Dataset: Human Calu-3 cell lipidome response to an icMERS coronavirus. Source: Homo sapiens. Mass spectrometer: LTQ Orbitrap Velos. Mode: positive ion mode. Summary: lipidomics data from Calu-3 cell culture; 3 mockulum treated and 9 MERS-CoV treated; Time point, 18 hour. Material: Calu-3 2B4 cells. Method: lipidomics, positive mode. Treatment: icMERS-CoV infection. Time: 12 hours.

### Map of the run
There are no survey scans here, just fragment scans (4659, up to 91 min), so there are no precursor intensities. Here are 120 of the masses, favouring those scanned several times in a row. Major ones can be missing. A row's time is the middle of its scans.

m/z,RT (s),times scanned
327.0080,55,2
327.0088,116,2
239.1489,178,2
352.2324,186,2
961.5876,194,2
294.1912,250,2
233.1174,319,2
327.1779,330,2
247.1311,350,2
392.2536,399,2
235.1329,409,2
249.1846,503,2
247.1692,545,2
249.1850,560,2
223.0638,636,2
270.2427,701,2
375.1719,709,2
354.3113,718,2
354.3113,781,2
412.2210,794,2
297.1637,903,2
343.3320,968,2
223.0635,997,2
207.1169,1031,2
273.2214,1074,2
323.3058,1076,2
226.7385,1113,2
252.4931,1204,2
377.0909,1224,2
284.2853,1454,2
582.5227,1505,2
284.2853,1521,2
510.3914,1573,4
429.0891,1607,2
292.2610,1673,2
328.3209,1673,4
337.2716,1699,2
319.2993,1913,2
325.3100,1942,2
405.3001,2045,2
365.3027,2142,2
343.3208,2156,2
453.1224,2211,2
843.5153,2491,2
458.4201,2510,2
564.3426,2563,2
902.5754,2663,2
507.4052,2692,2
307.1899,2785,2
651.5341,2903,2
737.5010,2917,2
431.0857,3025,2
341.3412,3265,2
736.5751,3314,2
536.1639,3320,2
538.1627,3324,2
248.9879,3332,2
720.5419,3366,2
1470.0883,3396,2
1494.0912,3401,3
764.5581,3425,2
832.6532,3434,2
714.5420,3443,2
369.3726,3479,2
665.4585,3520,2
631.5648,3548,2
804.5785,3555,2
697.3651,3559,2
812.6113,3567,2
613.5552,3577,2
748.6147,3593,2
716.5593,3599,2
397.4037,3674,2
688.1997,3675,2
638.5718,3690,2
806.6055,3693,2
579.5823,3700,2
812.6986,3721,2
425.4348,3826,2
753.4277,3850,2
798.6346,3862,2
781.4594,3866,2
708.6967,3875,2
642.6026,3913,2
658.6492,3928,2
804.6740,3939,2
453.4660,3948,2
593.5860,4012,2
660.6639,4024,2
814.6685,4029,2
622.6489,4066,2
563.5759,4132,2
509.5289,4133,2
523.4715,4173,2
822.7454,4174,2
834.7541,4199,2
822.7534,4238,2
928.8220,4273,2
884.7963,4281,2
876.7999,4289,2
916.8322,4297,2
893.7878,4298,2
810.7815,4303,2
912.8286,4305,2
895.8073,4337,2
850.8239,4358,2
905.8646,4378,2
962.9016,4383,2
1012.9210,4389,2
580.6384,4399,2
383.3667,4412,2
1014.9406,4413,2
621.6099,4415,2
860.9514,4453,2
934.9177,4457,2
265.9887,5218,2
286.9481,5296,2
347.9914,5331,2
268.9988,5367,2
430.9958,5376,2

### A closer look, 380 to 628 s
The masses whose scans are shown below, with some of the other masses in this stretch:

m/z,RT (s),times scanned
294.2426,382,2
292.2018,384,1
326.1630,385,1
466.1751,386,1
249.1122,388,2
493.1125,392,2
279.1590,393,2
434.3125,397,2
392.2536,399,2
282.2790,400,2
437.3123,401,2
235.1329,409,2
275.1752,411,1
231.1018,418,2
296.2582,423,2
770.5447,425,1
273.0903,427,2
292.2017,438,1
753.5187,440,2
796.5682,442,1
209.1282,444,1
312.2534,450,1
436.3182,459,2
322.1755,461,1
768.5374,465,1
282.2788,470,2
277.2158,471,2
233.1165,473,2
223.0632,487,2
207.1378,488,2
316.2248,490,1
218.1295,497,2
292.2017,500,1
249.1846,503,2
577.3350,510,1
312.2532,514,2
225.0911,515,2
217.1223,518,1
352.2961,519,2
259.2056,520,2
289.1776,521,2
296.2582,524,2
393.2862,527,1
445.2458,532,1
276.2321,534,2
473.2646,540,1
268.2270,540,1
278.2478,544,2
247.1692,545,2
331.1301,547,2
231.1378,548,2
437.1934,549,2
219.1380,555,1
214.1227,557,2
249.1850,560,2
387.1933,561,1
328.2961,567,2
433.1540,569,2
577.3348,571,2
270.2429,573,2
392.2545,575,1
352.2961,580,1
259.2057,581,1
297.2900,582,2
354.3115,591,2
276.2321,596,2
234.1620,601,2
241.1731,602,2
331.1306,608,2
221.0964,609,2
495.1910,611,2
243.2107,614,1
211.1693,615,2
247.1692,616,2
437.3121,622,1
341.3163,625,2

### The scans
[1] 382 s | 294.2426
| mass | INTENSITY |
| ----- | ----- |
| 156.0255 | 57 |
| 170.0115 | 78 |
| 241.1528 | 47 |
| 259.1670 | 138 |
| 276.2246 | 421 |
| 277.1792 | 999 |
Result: Composition C18H32NO2+; not identified further. A better scan would help confirm this. Much of the strong signal is not assigned to this ion.

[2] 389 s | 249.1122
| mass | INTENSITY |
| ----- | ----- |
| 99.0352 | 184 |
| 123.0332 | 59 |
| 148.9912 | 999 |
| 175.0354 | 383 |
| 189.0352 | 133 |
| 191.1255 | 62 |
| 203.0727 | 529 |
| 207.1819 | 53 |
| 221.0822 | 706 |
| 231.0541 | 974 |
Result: Composition C14H17O4+; not identified further. A better scan would help confirm this. Much of the strong signal is not assigned to this ion.

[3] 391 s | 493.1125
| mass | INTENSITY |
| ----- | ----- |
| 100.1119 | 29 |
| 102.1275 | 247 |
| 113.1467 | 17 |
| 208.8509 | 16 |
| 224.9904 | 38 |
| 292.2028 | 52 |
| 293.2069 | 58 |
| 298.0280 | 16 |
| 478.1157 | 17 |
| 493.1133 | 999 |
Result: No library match. No formula scored well. Small ions: 102.1275 C6H16N+, 100.1119 C6H14N+.

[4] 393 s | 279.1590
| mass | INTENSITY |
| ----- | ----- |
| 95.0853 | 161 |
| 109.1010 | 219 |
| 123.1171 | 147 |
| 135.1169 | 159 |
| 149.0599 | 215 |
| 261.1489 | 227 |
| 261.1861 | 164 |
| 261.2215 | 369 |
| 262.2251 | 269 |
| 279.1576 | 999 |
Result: Composition C16H23O4+; not identified further. Estimated probability 0.97.
Peak formulas, by exact mass: 95.0853: C7H11+; 109.1010: C8H13+; 123.1171: C9H15+; 135.1169: C10H15+; 149.0599: C9H9O2+; 261.1489: C16H21O3+; 279.1576: precursor

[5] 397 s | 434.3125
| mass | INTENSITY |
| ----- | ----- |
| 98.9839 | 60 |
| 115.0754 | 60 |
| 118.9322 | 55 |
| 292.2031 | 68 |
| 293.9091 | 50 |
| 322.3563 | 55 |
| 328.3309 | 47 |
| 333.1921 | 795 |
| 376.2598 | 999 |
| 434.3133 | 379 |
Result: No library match. No formula scored well. Small ions: 115.0754 C6H11O2+.

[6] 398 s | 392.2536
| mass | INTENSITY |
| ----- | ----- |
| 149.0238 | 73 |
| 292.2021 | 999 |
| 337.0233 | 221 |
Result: Ion formula probably C21H34N3O4+. Estimated probability 0.64.
Peak formulas, by exact mass: 149.0238: C8H5O3+; 292.2021: C16H26N3O2+

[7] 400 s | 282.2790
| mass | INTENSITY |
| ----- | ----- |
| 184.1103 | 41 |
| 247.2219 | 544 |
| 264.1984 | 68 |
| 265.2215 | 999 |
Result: Ion formula probably C18H36NO+. A better scan would help confirm this. Much of the strong signal is not assigned to this ion.

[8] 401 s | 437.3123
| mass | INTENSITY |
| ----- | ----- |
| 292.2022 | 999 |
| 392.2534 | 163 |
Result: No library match. Formula candidates: C23H41N4O4+ 0.21.

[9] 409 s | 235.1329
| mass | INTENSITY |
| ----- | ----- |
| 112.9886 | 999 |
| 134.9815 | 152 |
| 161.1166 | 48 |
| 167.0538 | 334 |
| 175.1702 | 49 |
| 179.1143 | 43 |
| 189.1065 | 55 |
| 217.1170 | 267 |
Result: Composition C14H19O3+; not identified further. A better scan would help confirm this. Much of the strong signal is not assigned to this ion.

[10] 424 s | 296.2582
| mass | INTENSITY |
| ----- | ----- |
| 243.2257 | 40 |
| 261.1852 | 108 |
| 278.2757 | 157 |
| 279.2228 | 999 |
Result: Composition C18H34NO2+; not identified further. A better scan would help confirm this. Much of the strong signal is not assigned to this ion.

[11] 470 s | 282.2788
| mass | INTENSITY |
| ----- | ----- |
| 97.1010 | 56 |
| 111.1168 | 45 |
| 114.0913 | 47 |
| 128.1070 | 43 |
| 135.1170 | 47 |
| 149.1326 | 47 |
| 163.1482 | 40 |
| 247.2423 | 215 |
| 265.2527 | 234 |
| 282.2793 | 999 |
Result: A weak lead: FA 18:1 amide, C18H35NO, [M+H]+. Estimated probability 0.61.
Peak formulas, by exact mass: 97.1010: C7H13+; 111.1168: C8H15+; 114.0913: C6H12NO+; 128.1070: C7H14NO+; 135.1170: C10H15+; 149.1326: C11H17+; 247.2423: C18H31+; 265.2527: C18H33O+; 282.2793: precursor

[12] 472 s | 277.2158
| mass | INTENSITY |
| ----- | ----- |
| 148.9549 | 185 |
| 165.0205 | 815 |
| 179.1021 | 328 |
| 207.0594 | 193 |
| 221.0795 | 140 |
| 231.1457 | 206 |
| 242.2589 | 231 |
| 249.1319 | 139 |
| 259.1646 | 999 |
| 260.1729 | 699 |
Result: Composition C18H29O2+; not identified further. A better scan would help confirm this. Much of the strong signal is not assigned to this ion.

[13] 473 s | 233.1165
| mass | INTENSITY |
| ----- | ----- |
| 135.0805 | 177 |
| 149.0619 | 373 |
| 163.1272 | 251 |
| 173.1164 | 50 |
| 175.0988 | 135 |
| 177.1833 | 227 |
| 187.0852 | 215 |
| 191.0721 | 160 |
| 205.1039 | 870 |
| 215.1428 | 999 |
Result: Composition C14H17O3+; not identified further. A better scan would help confirm this. Much of the strong signal is not assigned to this ion.

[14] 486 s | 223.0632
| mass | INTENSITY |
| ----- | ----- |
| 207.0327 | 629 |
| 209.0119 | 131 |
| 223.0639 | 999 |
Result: Likely siloxane background ion. Estimated probability 0.95.

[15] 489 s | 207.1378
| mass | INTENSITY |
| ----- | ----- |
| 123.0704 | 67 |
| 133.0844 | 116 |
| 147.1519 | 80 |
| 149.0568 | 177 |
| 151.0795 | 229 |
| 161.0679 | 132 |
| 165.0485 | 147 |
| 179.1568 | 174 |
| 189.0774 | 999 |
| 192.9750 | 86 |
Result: Composition C13H19O2+; not identified further. A better scan would help confirm this. Much of the strong signal is not assigned to this ion.

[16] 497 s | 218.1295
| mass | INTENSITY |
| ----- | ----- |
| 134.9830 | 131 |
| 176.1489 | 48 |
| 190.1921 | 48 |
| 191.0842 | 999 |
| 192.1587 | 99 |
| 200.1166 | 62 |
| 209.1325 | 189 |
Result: Ion formula probably C12H16N3O+. May be an in-source fragment. Much of the strong signal is not assigned to this ion.

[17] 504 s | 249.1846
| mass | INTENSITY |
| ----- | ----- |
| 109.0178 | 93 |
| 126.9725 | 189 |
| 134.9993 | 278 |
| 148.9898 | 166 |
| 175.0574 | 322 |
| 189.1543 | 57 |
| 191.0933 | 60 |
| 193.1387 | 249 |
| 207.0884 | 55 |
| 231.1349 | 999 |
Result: Composition C16H25O2+; not identified further. A better scan would help confirm this. Much of the strong signal is not assigned to this ion.

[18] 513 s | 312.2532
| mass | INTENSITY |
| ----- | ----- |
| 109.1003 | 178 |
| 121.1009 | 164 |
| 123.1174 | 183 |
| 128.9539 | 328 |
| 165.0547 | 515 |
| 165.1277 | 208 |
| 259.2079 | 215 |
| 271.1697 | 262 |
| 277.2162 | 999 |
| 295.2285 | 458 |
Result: Composition C18H34NO3+; not identified further.

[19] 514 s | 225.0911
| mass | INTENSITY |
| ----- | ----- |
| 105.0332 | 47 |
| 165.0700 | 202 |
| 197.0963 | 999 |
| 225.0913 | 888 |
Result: Tentatively methyl 2-hydroxy-2,2-diphenylacetate, COC(=O)C(O)(c1ccccc1)c1ccccc1 (C15H14O3, [M+H-H2O]+). Estimated probability 0.69.
Peak formulas, by exact mass: 105.0332: C7H5O+; 165.0700: C13H9+; 197.0963: C14H13O+; 225.0913: precursor
Possible structures for C15H14O3 [M+H-H2O]+ (probability): 0.69 methyl 2-hydroxy-2,2-diphenylacetate, COC(=O)C(O)(c1ccccc1)c1ccccc1; 0.31 something else

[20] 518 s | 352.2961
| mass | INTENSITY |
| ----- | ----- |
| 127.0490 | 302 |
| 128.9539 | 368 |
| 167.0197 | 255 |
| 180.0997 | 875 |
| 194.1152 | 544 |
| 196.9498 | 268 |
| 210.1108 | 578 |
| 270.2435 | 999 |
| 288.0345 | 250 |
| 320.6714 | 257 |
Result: Ion formula probably C20H38N3O2+. A better scan would help confirm this.

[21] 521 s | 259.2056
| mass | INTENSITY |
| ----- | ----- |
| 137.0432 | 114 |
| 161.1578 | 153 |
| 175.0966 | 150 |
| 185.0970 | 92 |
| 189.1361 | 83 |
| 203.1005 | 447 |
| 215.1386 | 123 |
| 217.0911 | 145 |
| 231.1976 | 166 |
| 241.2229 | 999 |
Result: Composition C18H27O+; not identified further. A better scan would help confirm this. Much of the strong signal is not assigned to this ion.

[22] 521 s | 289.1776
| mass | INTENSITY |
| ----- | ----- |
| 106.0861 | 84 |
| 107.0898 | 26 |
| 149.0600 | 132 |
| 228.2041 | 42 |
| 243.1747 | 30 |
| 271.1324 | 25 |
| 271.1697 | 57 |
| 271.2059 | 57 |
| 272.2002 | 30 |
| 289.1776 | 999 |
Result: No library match. No formula scored well. Small ions: 106.0861 C4H12NO2+.

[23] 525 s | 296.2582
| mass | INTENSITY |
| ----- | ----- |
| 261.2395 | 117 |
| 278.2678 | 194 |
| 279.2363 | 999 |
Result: Composition C18H34NO2+; not identified further. A better scan would help confirm this. Much of the strong signal is not assigned to this ion.

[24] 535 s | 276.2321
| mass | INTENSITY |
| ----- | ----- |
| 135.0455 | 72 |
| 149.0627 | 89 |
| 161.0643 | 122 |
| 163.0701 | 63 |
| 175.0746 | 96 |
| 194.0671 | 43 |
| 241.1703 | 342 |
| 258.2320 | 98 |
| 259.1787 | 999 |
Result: Composition C18H30NO+; not identified further. A better scan would help confirm this. Much of the strong signal is not assigned to this ion.

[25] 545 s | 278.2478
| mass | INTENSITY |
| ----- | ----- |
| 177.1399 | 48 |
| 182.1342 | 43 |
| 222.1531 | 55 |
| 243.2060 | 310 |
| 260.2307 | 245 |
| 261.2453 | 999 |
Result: Ion formula probably C18H32NO+. Estimated probability 0.64.
Peak formulas, by exact mass: 261.2453: C18H31N+•

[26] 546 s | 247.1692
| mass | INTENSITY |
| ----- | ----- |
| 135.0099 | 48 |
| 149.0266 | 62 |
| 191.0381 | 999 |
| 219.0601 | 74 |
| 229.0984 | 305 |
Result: Composition C16H23O2+; not identified further. A better scan would help confirm this. Much of the strong signal is not assigned to this ion.

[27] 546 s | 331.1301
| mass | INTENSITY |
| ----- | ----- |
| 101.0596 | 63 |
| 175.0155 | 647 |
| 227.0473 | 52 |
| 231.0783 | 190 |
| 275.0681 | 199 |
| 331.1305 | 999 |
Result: Ion formula probably C15H24O6P+. Estimated probability 0.50.
Peak formulas, by exact mass: 101.0596: C5H9O2+; 175.0155: C6H8O4P+; 227.0473: C10H12O4P+; 231.0783: C10H16O4P+; 275.0681: C11H16O6P+; 331.1305: precursor
Possible structures for C15H23O6P [M+H]+ (probability): 0.15 CCCCOP(=O)(OCC1(CO)COC1)Oc1ccccc1 (in silico); 0.85 something else

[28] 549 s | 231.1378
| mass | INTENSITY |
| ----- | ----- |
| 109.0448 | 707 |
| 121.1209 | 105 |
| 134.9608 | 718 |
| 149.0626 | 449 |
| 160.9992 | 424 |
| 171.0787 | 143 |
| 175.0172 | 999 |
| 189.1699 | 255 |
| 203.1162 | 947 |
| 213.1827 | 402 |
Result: Composition C15H19O2+; not identified further. A better scan would help confirm this. Much of the strong signal is not assigned to this ion.

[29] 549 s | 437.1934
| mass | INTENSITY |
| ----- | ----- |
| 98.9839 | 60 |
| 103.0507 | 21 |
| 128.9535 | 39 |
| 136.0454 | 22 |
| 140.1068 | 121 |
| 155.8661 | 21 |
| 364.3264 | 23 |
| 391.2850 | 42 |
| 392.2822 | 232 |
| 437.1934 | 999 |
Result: Ion formula probably C24H30NaO6+. A better scan would help confirm this.

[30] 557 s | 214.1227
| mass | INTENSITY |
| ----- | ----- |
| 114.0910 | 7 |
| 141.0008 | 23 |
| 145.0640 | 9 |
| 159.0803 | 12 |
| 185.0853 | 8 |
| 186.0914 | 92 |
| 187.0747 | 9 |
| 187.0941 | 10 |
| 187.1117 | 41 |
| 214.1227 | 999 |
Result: Ion formula probably C14H16NO+. Estimated probability 0.63.
Peak formulas, by exact mass: 114.0910: C6H12NO+; 145.0640: C10H9O+; 159.0803: C11H11O+; 186.0914: C12H12NO+; 187.1117: C13H15O+; 214.1227: precursor

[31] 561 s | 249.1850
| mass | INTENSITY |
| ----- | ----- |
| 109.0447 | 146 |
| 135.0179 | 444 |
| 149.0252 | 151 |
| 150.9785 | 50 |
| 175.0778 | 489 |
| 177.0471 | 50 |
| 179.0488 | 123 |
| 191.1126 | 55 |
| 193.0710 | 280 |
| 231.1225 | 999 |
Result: Composition C16H25O2+; not identified further. A better scan would help confirm this. Much of the strong signal is not assigned to this ion.

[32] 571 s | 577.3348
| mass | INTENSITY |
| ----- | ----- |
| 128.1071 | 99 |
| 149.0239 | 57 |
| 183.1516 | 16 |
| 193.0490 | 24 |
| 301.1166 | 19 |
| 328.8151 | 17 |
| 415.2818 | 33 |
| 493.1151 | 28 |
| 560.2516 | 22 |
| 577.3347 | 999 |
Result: Ion formula probably C30H50NaO9+. A better scan would help confirm this.

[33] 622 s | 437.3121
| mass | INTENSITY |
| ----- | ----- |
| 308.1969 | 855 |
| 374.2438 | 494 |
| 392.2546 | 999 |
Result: Ion formula probably C23H41N4O4+. Estimated probability 0.54.
Peak formulas, by exact mass: 308.1969: C16H26N3O3+; 374.2438: C21H32N3O3+; 392.2546: C21H34N3O4+

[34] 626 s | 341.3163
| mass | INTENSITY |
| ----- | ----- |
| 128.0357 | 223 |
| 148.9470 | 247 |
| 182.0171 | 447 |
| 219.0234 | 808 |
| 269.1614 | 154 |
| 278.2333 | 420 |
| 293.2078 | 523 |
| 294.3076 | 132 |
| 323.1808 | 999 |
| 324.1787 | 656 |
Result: Ion formula probably C20H41N2O2+. A better scan would help confirm this. Much of the strong signal is not assigned to this ion.

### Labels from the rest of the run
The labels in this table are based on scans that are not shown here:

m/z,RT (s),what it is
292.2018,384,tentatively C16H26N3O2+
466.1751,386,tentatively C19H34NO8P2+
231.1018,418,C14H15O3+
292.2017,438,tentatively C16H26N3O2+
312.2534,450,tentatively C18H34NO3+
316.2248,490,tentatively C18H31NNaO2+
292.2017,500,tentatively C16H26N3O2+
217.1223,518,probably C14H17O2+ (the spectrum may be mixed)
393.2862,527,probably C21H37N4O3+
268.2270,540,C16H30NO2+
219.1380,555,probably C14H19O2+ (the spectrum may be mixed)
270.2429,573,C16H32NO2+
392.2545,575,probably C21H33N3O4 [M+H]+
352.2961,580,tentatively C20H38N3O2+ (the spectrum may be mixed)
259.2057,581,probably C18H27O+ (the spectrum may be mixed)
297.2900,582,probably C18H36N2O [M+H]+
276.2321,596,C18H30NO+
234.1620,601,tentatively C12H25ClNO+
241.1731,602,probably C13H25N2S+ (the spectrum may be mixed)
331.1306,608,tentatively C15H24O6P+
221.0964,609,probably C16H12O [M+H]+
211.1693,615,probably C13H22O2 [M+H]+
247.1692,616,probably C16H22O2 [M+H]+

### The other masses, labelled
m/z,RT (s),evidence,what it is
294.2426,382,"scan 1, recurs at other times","probably C18H32NO2+ (the spectrum may be mixed) (perhaps background, or a peak's tail)"
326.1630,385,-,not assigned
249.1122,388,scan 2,probably C14H17O4+ (the spectrum may be mixed)
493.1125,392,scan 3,not assigned
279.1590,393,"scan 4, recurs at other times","C16H23O4+ (perhaps background, or a peak's tail)"
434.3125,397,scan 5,not assigned
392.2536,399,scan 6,tentatively C21H34N3O4+
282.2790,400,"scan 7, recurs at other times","tentatively C18H36NO+ (the spectrum may be mixed) (perhaps background, or a peak's tail)"
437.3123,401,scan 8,not assigned
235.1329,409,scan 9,probably C14H19O3+ (the spectrum may be mixed)
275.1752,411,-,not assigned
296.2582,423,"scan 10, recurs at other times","probably C18H34NO2+ (the spectrum may be mixed) (perhaps background, or a peak's tail)"
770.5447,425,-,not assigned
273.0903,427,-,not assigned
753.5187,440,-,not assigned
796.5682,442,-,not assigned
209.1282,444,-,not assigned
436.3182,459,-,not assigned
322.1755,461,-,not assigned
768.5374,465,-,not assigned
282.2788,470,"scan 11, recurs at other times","tentatively FA 18:1 amide, C18H35NO [M+H]+, usually a lab contaminant (perhaps background, or a peak's tail)"
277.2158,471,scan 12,probably C18H29O2+ (the spectrum may be mixed)
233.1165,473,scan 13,probably C14H17O3+ (the spectrum may be mixed)
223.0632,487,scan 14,probably a siloxane background ion
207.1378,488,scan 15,probably C13H19O2+ (the spectrum may be mixed)
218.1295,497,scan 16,tentatively C12H16N3O+ (the spectrum may be mixed)
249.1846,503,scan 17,probably C16H25O2+ (the spectrum may be mixed)
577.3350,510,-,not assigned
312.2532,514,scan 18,probably C18H34NO3+
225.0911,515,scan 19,"tentatively methyl 2-hydroxy-2,2-diphenylacetate, C15H14O3 [M+H-H2O]+"
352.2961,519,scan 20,tentatively C20H38N3O2+
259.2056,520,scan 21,probably C18H27O+ (the spectrum may be mixed)
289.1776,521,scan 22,not assigned
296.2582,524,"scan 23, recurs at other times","probably C18H34NO2+ (the spectrum may be mixed) (perhaps background, or a peak's tail)"
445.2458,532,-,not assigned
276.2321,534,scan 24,probably C18H30NO+ (the spectrum may be mixed)
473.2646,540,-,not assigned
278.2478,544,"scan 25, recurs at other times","tentatively C18H32NO+ (perhaps background, or a peak's tail)"
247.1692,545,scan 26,probably C16H23O2+ (the spectrum may be mixed)
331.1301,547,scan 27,tentatively C15H24O6P+
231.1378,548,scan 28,probably C15H19O2+ (the spectrum may be mixed)
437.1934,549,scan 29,tentatively C24H30NaO6+
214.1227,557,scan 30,tentatively C14H16NO+
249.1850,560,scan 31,probably C16H25O2+ (the spectrum may be mixed)
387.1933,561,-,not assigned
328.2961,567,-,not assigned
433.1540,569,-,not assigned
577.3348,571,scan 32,tentatively C30H50NaO9+
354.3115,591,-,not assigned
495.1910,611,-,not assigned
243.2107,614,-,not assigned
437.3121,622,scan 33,tentatively C23H41N4O4+
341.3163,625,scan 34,tentatively C20H41N2O2+ (the spectrum may be mixed)